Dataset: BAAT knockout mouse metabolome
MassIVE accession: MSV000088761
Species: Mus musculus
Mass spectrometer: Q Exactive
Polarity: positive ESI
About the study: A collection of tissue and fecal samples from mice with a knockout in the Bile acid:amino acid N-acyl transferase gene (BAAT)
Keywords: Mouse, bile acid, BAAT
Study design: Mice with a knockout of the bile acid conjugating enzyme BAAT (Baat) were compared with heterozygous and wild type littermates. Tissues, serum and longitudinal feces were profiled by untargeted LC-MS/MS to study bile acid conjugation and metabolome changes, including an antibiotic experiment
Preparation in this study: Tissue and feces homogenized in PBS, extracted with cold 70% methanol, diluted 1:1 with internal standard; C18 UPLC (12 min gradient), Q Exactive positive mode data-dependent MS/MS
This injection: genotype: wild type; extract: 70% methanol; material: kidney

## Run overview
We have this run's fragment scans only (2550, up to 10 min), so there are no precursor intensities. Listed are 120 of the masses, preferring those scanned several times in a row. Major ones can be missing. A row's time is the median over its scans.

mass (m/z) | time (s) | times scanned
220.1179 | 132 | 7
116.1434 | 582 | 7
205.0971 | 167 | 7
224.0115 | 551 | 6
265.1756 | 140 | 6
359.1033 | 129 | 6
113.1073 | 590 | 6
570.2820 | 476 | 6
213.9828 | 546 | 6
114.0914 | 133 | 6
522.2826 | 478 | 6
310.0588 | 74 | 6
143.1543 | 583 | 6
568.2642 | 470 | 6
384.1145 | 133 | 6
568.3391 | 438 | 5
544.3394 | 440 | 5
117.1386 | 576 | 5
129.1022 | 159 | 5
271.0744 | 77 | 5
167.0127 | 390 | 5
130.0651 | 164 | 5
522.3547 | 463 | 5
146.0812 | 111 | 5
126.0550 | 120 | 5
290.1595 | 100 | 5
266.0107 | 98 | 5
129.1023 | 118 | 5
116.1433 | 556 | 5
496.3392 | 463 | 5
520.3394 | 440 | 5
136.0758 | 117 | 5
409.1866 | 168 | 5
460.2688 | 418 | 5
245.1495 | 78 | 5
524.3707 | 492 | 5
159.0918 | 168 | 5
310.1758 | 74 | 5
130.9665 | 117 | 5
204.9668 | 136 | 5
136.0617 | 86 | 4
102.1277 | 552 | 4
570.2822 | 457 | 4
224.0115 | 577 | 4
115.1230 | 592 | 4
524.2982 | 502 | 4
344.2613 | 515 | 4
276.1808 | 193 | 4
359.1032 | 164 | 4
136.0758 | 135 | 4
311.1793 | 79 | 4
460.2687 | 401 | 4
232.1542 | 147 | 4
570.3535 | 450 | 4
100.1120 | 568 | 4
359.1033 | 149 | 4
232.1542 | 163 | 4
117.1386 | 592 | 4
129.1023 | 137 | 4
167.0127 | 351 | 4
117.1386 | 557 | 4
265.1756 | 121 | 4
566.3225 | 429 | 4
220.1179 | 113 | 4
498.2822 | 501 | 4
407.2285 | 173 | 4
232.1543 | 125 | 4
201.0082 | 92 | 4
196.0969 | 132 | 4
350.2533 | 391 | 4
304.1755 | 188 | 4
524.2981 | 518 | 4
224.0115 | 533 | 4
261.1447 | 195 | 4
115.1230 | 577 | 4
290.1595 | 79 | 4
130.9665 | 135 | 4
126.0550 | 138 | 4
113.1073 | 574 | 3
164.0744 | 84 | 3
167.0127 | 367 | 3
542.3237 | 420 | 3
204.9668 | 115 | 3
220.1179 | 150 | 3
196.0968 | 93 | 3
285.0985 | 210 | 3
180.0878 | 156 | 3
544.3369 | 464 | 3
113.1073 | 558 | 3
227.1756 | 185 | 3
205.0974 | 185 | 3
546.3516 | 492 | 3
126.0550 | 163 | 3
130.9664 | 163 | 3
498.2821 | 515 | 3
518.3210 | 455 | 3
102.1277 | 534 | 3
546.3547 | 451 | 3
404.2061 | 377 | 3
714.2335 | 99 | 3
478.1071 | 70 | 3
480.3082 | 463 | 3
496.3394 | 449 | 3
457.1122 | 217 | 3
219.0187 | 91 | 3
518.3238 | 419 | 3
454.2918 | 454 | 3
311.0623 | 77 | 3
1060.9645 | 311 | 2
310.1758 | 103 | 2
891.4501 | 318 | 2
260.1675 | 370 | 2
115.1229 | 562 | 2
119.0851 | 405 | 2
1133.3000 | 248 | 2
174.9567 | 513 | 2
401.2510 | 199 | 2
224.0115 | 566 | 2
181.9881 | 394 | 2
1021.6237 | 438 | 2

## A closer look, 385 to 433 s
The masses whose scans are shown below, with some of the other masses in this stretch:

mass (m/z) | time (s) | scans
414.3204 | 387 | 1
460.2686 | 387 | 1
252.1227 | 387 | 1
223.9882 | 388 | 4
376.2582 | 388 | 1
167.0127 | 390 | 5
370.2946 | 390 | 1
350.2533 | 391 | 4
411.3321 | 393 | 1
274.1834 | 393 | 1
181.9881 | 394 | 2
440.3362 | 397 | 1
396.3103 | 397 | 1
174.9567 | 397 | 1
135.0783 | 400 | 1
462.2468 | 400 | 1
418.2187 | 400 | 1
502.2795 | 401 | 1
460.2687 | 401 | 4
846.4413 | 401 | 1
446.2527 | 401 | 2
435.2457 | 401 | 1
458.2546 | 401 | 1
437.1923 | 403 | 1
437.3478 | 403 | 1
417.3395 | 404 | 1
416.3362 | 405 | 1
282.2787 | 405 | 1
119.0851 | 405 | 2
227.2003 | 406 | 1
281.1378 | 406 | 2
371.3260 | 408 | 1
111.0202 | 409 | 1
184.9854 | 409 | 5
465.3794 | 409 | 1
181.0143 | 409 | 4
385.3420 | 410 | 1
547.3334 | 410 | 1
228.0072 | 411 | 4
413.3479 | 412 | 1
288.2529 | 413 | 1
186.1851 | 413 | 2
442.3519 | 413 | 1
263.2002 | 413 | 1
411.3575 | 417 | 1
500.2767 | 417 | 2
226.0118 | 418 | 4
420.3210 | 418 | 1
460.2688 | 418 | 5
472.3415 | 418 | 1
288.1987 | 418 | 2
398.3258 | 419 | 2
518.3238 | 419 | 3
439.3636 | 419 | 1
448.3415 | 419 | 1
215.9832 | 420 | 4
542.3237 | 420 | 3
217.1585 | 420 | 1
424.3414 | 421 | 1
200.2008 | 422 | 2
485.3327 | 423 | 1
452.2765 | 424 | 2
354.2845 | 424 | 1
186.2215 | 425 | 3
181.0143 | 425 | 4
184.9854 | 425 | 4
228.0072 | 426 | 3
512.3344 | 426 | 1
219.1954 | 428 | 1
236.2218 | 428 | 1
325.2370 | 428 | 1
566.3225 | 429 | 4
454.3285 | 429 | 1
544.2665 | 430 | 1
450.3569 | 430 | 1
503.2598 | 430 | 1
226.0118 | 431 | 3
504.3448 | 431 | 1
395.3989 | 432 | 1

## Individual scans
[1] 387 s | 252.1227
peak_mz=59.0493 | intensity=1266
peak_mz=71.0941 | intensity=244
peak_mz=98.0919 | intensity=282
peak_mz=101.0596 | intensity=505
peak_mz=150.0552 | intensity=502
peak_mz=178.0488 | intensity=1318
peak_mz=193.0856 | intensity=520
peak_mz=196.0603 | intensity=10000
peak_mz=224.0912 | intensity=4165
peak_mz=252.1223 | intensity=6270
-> Likely CCOC(=O)c1cc(C(=O)OCC)c(C)nc1C (C13H17NO4, [M+H]+). Estimated probability 0.72.
Fragment ions:
- m/z 59.0493 C3H7O+ (C10H11NO3 lost)
- m/z 101.0596 C5H9O2+ (C8H9NO2 lost)
- m/z 150.0552 C8H8NO2+ (C5H10O2 lost)
- m/z 178.0488 C9H8NO3+ (C4H10O lost)
- m/z 193.0856 C11H13O3+ (C2H5NO lost)
- m/z 196.0603 C9H10NO4+ (C4H8 lost)
- m/z 224.0912 C11H14NO4+ (C2H4 lost)
- m/z 252.1223 C13H18NO4+ (precursor)
Structure candidates for C13H17NO4 [M+H]+, most likely first:
- 0.72 CCOC(=O)c1cc(C(=O)OCC)c(C)nc1C
- 0.08 diethyl 2-ethylpyridine-3,5-dicarboxylate, CCOC(=O)c1cnc(CC)c(C(=O)OCC)c1
- 0.20 not listed

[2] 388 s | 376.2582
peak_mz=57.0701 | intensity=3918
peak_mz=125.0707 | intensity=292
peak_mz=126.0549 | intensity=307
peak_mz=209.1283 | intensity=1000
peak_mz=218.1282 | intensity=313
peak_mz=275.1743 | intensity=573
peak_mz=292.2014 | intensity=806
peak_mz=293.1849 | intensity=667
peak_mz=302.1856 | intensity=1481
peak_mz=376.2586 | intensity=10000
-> Likely CC(C)(C)C(=O)Nc1cc(NC(=O)C(C)(C)C)cc(NC(=O)C(C)(C)C)c1 (C21H33N3O3, [M+H]+). Estimated probability 0.75. Likely class: Benzene and substituted derivatives.
Fragment ions:
- m/z 57.0701 C4H9+ (piece *C(C)(C)C)
- m/z 125.0707 C6H9N2O+
- m/z 126.0549 C6H8NO2+
- m/z 209.1283 C11H17N2O2+ (C10H17NO lost)
- m/z 218.1282 C12H16N3O+ (C9H18O2 lost)
- m/z 275.1743 C16H23N2O2+ (piece *c1cc(NC(=O)C(C)(C)C)cc(NC(=O)C(C)(C)C)c1)
- m/z 292.2014 C16H26N3O2+ (piece *Nc1cc(NC(=O)C(C)(C)C)cc(NC(=O)C(C)(C)C)c1)
- m/z 293.1849 C16H25N2O3+ (C5H9N lost)
- m/z 302.1856 C17H24N3O2+ (C4H10O lost)
- m/z 376.2586 C21H34N3O3+ (precursor)
Structure candidates for C21H33N3O3 [M+H]+, most likely first:
- 0.75 CC(C)(C)C(=O)Nc1cc(NC(=O)C(C)(C)C)cc(NC(=O)C(C)(C)C)c1
- 0.25 not listed

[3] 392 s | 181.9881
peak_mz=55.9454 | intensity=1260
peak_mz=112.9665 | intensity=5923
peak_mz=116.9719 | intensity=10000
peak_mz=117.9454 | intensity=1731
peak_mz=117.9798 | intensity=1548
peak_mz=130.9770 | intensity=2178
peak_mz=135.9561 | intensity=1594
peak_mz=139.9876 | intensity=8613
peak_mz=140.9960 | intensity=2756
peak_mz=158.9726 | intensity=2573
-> Reads as inorganic or metal-containing ion. Estimated probability 0.80.

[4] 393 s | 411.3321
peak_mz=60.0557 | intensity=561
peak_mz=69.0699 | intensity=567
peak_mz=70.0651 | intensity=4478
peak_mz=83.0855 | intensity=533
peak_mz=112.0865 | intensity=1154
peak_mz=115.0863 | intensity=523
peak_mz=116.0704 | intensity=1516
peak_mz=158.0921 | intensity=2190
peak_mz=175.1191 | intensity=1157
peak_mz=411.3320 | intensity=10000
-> Tentatively the lipid FA 16:1 amide of arginine (C22H42N4O3, [M+H]+). Estimated probability 0.79.
Fragment ions:
- m/z 69.0699 C5H9+
- m/z 70.0651 C4H8N+
- m/z 83.0855 C6H11+
- m/z 112.0865 C5H10N3+
- m/z 115.0863 C5H11N2O+
- m/z 116.0704 C5H10NO2+
- m/z 158.0921 C6H12N3O2+
- m/z 175.1191 C6H15N4O2+
- m/z 411.3320 C22H43N4O3+ (precursor)

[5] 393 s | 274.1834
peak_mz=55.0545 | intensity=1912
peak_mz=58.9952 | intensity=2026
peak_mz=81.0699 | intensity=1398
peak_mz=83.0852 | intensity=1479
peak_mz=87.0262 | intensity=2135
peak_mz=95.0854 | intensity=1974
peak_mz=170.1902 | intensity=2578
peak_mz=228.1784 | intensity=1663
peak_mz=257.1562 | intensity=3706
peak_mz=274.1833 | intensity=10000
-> [M+H]+ of C14H27NO2S; a weak lead is 2-decyl-1,3-thiazolidine-4-carboxylic acid, CCCCCCCCCCC1NC(C(=O)O)CS1 or something close to it. Estimated probability 0.58.
Fragment ions:
- m/z 55.0545 C4H7+
- m/z 58.9952 C2H3S+
- m/z 81.0699 C6H9+ (C8H19NO2S lost)
- m/z 83.0852 C6H11+ (C8H17NO2S lost)
- m/z 87.0262 C4H7S+ (C10H21NO2 lost)
- m/z 95.0854 C7H11+ (C7H17NO2S lost)
- m/z 170.1902 C11H24N+ (C3H4O2S lost)
- m/z 228.1784 C13H26NS+ (CH2O2 lost)
- m/z 257.1562 C14H25O2S+ (NH3 lost)
- m/z 274.1833 C14H28NO2S+ (precursor)

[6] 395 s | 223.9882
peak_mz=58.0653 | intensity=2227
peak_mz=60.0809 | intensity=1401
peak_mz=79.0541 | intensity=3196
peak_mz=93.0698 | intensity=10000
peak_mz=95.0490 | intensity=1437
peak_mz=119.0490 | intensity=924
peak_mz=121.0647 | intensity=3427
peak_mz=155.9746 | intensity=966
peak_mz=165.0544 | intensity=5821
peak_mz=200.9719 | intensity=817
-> Reads as inorganic or metal-containing ion. This scan alone may not settle the call. Estimated probability 0.78.

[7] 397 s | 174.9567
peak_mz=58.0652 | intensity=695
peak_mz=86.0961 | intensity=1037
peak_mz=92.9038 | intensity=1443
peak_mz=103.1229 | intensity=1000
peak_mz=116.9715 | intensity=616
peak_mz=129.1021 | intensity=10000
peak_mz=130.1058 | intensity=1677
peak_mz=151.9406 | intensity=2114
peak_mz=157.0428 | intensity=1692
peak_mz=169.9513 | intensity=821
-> Reads as inorganic or metal-containing ion. This scan alone may not settle the call. Estimated probability 0.78.

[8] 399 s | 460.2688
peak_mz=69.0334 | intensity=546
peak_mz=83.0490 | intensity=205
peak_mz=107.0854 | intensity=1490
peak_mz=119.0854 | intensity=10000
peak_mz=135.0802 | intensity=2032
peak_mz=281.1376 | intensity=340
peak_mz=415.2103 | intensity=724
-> Tentative composition C26H38NO6+. This scan alone may not settle the call. Estimated probability 0.70.
Fragment ions:
- m/z 69.0334 C4H5O+
- m/z 107.0854 C8H11+
- m/z 119.0854 C9H11+
- m/z 135.0802 C9H11O+
- m/z 415.2103 C24H31O6+ (C2H7N lost)

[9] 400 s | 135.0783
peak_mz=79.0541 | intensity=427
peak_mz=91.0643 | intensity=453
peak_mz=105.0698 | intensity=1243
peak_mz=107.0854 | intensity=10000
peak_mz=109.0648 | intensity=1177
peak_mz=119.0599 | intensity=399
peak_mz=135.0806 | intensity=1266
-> Likely formula C9H10O ([M+H]+, ion C9H11O+). Estimated probability 0.87.
Fragment ions:
- m/z 79.0541 C6H7+ (C3H4O lost)
- m/z 105.0698 C8H9+ (CH2O lost)
- m/z 107.0854 C8H11+ (CO lost)
- m/z 109.0648 C7H9O+ (C2H2 lost)
- m/z 135.0806 C9H11O+ (precursor)
Structure candidates for C9H10O [M+H]+, most likely first:
- 0.28 Cinnamic alcohol, OCC=Cc1ccccc1
- 0.11 2,4-Dimethylbenzaldehyde, Cc1ccc(C=O)c(C)c1
- 0.03 2-but-1-en-3-yn-2-ylpent-2-enal, C#CC(=C)C(C=O)=CCC
- 0.58 not listed

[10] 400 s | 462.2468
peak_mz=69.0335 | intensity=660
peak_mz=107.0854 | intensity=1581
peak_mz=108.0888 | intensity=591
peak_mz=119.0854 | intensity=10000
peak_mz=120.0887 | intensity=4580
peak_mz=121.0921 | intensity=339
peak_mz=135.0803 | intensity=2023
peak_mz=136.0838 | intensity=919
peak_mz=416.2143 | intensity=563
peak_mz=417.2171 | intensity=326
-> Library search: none. Formula: undetermined. Fragments with one fitting formula: 135.0803 C9H11O+, 119.0854 C9H11+, 107.0854 C8H11+, 69.0335 C4H5O+.

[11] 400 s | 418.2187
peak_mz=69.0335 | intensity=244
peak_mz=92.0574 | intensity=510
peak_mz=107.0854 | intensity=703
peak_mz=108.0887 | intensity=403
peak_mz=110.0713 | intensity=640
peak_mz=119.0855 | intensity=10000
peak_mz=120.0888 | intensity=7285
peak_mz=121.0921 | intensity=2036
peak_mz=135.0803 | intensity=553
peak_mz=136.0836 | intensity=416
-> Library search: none. Formula: undetermined. Fragments with one fitting formula: 135.0803 C9H11O+, 119.0855 C9H11+, 110.0713 C5H8N3+, 107.0854 C8H11+.

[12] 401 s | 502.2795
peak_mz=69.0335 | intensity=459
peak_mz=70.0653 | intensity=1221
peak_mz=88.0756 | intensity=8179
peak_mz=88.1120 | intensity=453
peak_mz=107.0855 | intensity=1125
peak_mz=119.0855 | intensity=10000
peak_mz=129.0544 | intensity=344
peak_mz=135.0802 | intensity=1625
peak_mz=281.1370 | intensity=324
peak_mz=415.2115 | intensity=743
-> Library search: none. Tentative formulas, best first: C28H40NO7+ 0.90. Under C28H40NO7+: fragment formulas: 415.2115 C24H31O6+, 135.0802 C9H11O+, 119.0855 C9H11+, 107.0855 C8H11+, 69.0335 C4H5O+.

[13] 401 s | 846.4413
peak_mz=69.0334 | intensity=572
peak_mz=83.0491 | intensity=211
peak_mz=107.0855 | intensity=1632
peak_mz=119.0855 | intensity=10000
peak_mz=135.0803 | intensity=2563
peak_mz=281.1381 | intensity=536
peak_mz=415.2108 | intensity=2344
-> [2M+NH4]+ of C24H30O6; a weak lead is Eplerenone, COC(=O)C1CC2=CC(=O)CCC2(C)C23OC2CC2(C)C(CCC24CCC(=O)O4)C13 or something close to it. Another ion of the same compound would help confirm this. Estimated probability 0.53.
Fragment ions:
- m/z 69.0334 C4H5O+
- m/z 107.0855 C8H11+
- m/z 119.0855 C9H11+
- m/z 135.0803 C9H11O+
- m/z 281.1381 C15H21O5+
- m/z 415.2108 C24H31O6+

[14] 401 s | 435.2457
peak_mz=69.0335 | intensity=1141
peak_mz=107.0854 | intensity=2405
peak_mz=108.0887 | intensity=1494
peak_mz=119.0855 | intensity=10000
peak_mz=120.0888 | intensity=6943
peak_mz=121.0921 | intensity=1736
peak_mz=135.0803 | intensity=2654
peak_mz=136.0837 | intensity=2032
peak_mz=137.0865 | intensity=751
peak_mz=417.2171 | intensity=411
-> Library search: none. Formula: undetermined. Fragments with one fitting formula: 135.0803 C9H11O+, 119.0855 C9H11+, 107.0854 C8H11+, 69.0335 C4H5O+.

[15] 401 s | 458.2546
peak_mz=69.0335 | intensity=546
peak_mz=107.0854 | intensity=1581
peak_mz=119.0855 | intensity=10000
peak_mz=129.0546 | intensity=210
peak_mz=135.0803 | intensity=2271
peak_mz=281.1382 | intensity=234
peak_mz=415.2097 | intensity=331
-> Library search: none. Tentative formulas, best first: C26H36NO6+ 0.30. Fragments with one fitting formula: 135.0803 C9H11O+, 119.0855 C9H11+, 107.0854 C8H11+, 69.0335 C4H5O+.

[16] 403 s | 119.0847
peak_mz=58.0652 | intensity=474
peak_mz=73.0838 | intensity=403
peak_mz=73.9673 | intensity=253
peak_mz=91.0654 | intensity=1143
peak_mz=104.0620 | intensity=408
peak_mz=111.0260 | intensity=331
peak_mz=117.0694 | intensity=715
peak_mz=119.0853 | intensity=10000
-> Tentative composition C9H11+.

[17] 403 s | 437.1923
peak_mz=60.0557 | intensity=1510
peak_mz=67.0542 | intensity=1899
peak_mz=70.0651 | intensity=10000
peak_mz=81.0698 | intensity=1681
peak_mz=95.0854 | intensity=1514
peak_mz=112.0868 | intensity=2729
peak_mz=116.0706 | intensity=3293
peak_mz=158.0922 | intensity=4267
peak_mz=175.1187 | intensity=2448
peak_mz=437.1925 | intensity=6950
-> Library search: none. Tentative formulas, best first: C22H25N6O4+ 0.20. Fragments with one fitting formula: 158.0922 C6H12N3O2+, 116.0706 C5H10NO2+, 112.0868 C5H10N3+, 95.0854 C7H11+, 81.0698 C6H9+, 70.0651 C4H8N+, 67.0542 C5H7+.

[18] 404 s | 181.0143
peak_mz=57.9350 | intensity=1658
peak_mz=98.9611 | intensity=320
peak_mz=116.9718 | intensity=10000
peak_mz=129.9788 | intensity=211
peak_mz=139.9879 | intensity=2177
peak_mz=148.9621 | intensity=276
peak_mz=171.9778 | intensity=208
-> Reads as inorganic or metal-containing ion. Estimated probability 0.80.

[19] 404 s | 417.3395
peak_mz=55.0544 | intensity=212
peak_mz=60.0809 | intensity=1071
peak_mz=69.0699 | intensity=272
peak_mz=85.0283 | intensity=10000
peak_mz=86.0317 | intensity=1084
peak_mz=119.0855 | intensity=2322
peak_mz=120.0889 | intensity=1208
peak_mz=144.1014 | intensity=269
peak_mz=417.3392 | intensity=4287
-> Tentatively the lipid CAR 16:0;O (C23H45NO5, [M+H]+). The selected precursor is its M+1 isotope peak. Estimated probability 0.59.

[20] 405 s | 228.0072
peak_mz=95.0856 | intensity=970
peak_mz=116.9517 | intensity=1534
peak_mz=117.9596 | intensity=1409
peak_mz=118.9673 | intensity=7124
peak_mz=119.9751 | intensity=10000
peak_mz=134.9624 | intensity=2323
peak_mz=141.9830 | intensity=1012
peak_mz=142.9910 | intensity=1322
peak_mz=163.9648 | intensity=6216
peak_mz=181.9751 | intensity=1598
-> Reads as inorganic or metal-containing ion. Estimated probability 0.80.

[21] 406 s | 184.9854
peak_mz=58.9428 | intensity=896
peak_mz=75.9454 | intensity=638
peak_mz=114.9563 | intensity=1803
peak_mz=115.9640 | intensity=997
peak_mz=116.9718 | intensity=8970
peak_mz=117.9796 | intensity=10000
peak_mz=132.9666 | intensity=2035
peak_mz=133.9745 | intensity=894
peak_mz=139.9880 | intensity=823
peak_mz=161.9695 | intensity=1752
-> Reads as inorganic or metal-containing ion. Estimated probability 0.80.

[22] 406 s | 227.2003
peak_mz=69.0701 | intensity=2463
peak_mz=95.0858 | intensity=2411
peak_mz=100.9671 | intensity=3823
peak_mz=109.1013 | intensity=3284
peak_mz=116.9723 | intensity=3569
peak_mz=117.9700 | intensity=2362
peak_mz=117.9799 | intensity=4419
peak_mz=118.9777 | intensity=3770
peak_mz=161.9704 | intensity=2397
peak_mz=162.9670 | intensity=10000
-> The ion is C14H27O2+. This scan alone may not settle the call. Some main peaks are unassigned, so the spectrum may be mixed.

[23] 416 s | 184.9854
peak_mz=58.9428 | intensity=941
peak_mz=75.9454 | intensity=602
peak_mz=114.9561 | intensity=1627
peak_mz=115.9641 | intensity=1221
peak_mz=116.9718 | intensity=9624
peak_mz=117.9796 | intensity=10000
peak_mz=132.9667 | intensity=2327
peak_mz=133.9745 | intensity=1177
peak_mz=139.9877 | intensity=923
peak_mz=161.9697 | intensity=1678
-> Reads as inorganic or metal-containing ion. Estimated probability 0.80.

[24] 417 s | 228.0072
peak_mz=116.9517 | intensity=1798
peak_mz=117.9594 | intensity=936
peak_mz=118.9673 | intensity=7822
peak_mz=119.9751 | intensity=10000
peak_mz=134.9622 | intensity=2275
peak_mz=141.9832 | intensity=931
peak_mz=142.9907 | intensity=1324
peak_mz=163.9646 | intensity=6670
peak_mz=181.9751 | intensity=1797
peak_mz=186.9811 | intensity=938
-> Reads as inorganic or metal-containing ion. Estimated probability 0.80.

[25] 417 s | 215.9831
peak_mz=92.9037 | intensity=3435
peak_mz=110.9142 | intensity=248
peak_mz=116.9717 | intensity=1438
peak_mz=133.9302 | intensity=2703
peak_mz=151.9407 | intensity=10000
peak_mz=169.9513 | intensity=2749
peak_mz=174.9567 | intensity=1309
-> Reads as inorganic or metal-containing ion. Estimated probability 0.80.

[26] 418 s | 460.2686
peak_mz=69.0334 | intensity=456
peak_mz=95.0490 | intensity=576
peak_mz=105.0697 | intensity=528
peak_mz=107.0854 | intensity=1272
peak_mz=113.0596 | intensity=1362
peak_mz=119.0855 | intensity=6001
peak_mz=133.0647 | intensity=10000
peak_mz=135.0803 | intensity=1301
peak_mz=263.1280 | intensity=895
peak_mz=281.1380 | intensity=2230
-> Tentative composition C26H38NO6+. Estimated probability 0.84.
Fragment ions:
- m/z 69.0334 C4H5O+
- m/z 95.0490 C6H7O+
- m/z 105.0697 C8H9+
- m/z 107.0854 C8H11+
- m/z 113.0596 C6H9O2+
- m/z 119.0855 C9H11+
- m/z 133.0647 C9H9O+
- m/z 135.0803 C9H11O+
- m/z 263.1280 C15H19O4+ (C11H19NO2 lost)
- m/z 281.1380 C15H21O5+ (C11H17NO lost)

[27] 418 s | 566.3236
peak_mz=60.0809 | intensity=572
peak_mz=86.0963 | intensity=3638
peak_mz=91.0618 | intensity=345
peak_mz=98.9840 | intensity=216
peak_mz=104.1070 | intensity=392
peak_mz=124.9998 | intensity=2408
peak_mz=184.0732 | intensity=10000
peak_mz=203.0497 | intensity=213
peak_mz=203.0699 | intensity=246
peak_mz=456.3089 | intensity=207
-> Tentatively the lipid PC 22:5 (C30H50NO8P, [M+H-H2O]+). Estimated probability 0.51.
Fragment ions:
- m/z 60.0809 C3H10N+
- m/z 86.0963 C5H12N+
- m/z 124.9998 C2H6O4P+
- m/z 184.0732 C5H15NO4P+

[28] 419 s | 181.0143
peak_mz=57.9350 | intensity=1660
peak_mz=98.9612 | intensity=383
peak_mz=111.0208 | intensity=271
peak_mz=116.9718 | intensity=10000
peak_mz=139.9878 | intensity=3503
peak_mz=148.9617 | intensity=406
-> Reads as inorganic or metal-containing ion. Estimated probability 0.80.

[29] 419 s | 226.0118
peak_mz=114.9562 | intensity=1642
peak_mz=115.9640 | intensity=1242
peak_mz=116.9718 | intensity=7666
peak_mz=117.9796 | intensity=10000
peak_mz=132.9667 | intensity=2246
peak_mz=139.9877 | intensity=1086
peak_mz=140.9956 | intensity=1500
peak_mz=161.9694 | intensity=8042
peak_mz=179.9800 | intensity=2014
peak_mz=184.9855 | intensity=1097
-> Reads as inorganic or metal-containing ion. Estimated probability 0.80.

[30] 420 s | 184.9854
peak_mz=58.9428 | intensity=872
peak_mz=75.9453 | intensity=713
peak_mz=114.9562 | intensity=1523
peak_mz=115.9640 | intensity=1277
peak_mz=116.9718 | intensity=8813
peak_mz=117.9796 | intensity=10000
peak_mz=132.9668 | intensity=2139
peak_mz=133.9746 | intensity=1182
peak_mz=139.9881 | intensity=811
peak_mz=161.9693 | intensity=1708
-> Reads as inorganic or metal-containing ion. Estimated probability 0.80.

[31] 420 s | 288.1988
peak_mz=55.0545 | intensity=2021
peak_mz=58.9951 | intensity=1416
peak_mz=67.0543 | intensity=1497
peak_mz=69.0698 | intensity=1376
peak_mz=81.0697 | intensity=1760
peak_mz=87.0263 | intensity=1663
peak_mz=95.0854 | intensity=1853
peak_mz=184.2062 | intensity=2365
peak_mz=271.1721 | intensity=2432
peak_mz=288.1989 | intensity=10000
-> [M+H]+ of C15H29NO2S; a weak lead is 2-undecyl-1,3-thiazolidine-4-carboxylic Acid, CCCCCCCCCCCC1NC(C(=O)O)CS1 or something close to it. Estimated probability 0.56. Likely class: Carboxylic acids and derivatives.
Fragment ions:
- m/z 55.0545 C4H7+
- m/z 58.9951 C2H3S+
- m/z 67.0543 C5H7+
- m/z 69.0698 C5H9+
- m/z 81.0697 C6H9+
- m/z 87.0263 C4H7S+
- m/z 95.0854 C7H11+ (C8H19NO2S lost)
- m/z 184.2062 C12H26N+ (C3H4O2S lost)
- m/z 271.1721 C15H27O2S+ (NH3 lost)
- m/z 288.1989 C15H30NO2S+ (precursor)

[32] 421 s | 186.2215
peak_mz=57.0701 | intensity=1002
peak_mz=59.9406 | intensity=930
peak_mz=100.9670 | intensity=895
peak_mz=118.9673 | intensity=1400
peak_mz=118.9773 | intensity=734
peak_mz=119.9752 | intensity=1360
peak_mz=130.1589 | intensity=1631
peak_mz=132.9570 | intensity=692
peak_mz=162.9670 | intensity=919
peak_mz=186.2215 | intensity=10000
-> The ion is C12H28N+.

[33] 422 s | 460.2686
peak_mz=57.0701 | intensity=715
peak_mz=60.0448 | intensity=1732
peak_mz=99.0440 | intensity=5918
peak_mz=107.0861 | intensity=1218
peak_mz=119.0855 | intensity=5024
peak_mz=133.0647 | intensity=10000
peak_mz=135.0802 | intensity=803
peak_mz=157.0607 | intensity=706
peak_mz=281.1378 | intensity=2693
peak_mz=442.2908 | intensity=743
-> Tentative composition C26H38NO6+. This scan alone may not settle the call. Estimated probability 0.81.
Fragment ions:
- m/z 57.0701 C4H9+
- m/z 99.0440 C5H7O2+
- m/z 107.0861 C8H11+
- m/z 119.0855 C9H11+
- m/z 133.0647 C9H9O+
- m/z 135.0802 C9H11O+
- m/z 281.1378 C15H21O5+ (C11H17NO lost)

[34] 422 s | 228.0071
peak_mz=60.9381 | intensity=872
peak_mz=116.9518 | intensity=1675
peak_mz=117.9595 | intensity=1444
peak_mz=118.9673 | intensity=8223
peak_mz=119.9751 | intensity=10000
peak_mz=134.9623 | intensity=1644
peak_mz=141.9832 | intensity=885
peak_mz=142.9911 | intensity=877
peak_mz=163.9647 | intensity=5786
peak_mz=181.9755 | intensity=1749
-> Reads as inorganic or metal-containing ion. Estimated probability 0.80.

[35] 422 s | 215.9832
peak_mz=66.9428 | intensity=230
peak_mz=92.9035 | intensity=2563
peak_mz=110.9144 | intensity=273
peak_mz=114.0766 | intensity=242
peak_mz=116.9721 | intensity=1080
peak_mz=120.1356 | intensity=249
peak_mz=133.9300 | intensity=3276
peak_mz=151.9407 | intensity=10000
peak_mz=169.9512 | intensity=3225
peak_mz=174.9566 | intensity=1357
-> Reads as inorganic or metal-containing ion. Estimated probability 0.80.

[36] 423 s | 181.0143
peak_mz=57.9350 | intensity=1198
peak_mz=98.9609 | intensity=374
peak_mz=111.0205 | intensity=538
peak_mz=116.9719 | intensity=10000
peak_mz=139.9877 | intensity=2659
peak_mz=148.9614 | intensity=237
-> Reads as inorganic or metal-containing ion. Estimated probability 0.80.

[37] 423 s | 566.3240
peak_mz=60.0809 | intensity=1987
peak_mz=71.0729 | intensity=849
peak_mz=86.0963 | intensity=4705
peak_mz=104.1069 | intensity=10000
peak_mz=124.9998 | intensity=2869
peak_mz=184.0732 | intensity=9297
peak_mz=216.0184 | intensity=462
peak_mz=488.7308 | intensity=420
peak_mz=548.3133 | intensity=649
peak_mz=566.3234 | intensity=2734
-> Tentative composition C30H49NO7P+. Estimated probability 0.51.
Fragment ions:
- m/z 60.0809 C3H10N+
- m/z 86.0963 C5H12N+
- m/z 104.1069 C5H14NO+
- m/z 124.9998 C2H6O4P+
- m/z 184.0732 C5H15NO4P+
- m/z 548.3133 C30H47NO6P+ (H2O lost)
- m/z 566.3234 C30H49NO7P+ (precursor)

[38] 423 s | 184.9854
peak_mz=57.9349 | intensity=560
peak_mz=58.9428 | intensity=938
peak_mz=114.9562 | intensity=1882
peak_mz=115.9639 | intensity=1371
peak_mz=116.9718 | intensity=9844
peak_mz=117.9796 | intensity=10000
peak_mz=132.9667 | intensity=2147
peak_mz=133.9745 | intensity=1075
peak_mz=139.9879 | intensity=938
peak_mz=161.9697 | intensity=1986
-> Reads as inorganic or metal-containing ion. Estimated probability 0.80.

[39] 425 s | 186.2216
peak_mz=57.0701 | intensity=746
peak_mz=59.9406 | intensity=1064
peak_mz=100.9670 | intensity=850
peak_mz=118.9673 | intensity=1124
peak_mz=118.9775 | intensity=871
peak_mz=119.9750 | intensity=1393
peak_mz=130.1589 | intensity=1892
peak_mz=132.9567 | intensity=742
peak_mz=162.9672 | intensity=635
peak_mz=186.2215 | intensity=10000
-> The ion is C12H28N+.

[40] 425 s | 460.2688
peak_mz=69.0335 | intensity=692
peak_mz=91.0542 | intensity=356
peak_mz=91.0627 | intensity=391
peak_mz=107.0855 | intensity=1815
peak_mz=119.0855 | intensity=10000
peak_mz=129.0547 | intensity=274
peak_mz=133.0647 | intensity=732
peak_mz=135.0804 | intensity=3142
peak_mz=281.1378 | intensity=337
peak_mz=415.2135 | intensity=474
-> Likely formula C26H34O6 ([M+NH4]+, ion C26H38NO6+). This scan alone may not settle the call. Estimated probability 0.76.
Fragment ions:
- m/z 69.0335 C4H5O+
- m/z 107.0855 C8H11+
- m/z 119.0855 C9H11+
- m/z 133.0647 C9H9O+
- m/z 135.0804 C9H11O+

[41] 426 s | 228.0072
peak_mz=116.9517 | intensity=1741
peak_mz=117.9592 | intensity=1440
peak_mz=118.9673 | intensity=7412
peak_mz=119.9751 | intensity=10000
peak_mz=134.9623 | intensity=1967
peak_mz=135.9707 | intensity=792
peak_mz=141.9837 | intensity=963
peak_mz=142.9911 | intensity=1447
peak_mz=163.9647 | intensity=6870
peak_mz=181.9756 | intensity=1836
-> Reads as inorganic or metal-containing ion. Estimated probability 0.80.

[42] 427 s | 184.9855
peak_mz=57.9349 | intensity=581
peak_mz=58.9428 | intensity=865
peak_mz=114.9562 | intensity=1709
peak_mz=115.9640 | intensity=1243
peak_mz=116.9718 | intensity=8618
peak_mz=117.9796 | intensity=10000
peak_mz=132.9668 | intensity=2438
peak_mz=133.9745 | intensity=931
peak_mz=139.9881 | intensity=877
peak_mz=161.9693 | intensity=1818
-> Reads as inorganic or metal-containing ion. Estimated probability 0.80.

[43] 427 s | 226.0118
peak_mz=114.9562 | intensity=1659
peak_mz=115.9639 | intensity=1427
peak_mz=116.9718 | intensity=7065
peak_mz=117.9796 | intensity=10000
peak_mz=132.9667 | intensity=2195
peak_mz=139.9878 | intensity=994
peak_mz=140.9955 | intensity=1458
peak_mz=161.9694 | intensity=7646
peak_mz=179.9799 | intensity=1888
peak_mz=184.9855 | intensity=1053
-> Reads as inorganic or metal-containing ion. Estimated probability 0.80.

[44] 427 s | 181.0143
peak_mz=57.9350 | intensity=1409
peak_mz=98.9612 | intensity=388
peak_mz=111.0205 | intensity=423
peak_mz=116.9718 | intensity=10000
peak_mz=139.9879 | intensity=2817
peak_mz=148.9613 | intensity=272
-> Reads as inorganic or metal-containing ion. Estimated probability 0.80.

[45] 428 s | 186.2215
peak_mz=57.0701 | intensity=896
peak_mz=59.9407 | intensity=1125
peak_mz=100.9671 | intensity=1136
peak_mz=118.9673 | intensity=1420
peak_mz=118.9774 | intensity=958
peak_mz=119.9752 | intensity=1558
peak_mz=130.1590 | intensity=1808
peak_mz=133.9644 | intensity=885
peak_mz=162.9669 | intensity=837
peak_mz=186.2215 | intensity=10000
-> The ion is C12H28N+.

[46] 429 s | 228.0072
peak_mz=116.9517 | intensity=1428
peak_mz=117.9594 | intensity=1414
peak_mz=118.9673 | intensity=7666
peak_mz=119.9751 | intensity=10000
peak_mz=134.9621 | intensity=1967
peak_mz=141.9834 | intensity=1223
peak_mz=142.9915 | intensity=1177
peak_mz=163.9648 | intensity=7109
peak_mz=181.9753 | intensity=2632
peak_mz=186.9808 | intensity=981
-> Reads as inorganic or metal-containing ion. Estimated probability 0.80.

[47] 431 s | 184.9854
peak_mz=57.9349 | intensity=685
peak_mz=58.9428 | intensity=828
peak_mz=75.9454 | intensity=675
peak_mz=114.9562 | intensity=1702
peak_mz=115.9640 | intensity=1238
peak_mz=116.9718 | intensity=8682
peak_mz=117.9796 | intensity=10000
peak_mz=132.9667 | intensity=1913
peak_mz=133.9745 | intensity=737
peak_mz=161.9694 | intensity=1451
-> Reads as inorganic or metal-containing ion. Estimated probability 0.80.

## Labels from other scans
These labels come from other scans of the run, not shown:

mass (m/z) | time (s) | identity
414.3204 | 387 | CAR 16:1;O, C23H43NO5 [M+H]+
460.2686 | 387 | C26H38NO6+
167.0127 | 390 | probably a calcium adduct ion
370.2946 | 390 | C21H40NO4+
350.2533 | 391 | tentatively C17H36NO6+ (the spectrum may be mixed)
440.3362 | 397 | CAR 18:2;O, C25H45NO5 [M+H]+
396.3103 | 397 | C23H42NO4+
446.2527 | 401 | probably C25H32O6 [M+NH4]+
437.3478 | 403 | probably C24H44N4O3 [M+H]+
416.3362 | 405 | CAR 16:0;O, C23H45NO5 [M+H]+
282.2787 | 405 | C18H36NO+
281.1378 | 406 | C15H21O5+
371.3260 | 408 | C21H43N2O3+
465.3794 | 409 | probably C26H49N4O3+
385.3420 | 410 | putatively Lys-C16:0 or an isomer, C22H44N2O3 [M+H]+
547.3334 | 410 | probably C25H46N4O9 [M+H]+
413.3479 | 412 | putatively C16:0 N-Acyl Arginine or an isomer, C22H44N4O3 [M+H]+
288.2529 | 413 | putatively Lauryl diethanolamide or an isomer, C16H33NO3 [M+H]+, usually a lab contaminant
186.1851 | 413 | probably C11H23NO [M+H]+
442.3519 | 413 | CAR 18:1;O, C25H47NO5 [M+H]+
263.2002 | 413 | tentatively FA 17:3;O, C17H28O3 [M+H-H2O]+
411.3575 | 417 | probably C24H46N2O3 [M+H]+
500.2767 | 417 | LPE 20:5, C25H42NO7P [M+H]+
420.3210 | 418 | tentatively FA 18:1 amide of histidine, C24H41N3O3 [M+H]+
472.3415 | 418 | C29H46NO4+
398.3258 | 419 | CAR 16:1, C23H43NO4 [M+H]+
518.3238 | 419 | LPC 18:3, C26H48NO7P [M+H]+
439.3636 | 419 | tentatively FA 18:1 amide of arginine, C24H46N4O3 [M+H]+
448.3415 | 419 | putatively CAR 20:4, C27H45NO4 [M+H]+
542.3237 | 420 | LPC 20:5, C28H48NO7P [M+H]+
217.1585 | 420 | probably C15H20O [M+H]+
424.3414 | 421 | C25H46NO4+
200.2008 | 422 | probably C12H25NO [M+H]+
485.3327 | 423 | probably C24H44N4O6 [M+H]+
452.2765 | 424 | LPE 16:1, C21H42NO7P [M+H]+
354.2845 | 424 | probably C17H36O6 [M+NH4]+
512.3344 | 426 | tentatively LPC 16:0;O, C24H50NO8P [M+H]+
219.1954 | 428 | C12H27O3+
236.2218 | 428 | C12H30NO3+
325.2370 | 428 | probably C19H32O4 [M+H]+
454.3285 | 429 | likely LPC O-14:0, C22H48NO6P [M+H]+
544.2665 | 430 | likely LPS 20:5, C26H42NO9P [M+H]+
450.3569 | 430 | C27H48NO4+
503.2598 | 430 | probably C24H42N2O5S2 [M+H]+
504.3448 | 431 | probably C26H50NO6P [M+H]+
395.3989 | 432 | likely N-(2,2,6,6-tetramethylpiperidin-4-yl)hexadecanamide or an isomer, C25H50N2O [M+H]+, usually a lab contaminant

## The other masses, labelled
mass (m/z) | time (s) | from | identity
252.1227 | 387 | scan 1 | likely CCOC(=O)c1cc(C(=O)OCC)c(C)nc1C, C13H17NO4 [M+H]+
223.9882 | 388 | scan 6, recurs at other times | probably an inorganic or metal-containing ion (perhaps background, or a peak's tail)
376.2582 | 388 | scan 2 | likely CC(C)(C)C(=O)Nc1cc(NC(=O)C(C)(C)C)cc(NC(=O)C(C)(C)C)c1, C21H33N3O3 [M+H]+, usually a lab contaminant
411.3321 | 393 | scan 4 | tentatively FA 16:1 amide of arginine, C22H42N4O3 [M+H]+
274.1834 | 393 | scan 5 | tentatively 2-decyl-1,3-thiazolidine-4-carboxylic acid or an isomer, C14H27NO2S [M+H]+
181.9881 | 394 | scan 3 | probably an inorganic or metal-containing ion
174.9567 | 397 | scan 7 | probably an inorganic or metal-containing ion
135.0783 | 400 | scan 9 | probably C9H10O [M+H]+
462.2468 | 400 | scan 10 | not assigned
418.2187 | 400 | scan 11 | not assigned
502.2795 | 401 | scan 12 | not assigned
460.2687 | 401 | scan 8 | tentatively C26H38NO6+
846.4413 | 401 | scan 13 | tentatively Eplerenone or an isomer, C24H30O6 [2M+NH4]+
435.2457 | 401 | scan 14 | not assigned
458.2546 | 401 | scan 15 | not assigned
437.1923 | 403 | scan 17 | not assigned
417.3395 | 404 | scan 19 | perhaps an isotope peak of C23H46NO5+
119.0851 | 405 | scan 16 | tentatively C9H11+
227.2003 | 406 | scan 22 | probably C14H27O2+ (the spectrum may be mixed)
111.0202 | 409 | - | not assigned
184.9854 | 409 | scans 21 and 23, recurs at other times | probably an inorganic or metal-containing ion (perhaps background, or a peak's tail)
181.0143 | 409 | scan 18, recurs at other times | probably an inorganic or metal-containing ion (perhaps background, or a peak's tail)
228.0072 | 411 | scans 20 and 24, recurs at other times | probably an inorganic or metal-containing ion (perhaps background, or a peak's tail)
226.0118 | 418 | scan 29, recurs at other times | probably an inorganic or metal-containing ion (perhaps background, or a peak's tail)
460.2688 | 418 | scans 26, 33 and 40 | probably C26H34O6 [M+NH4]+
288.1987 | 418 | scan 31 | tentatively 2-undecyl-1,3-thiazolidine-4-carboxylic Acid or an isomer, C15H29NO2S [M+H]+
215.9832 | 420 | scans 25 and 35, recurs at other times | probably an inorganic or metal-containing ion (perhaps background, or a peak's tail)
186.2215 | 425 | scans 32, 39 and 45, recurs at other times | probably C12H28N+ (perhaps background, or a peak's tail)
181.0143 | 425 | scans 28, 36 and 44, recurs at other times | probably an inorganic or metal-containing ion (perhaps background, or a peak's tail)
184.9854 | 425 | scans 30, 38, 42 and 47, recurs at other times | probably an inorganic or metal-containing ion (perhaps background, or a peak's tail)
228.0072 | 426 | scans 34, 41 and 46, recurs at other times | probably an inorganic or metal-containing ion (perhaps background, or a peak's tail)
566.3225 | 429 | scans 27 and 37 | tentatively PC 22:5, C30H50NO8P [M+H-H2O]+
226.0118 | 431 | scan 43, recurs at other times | probably an inorganic or metal-containing ion (perhaps background, or a peak's tail)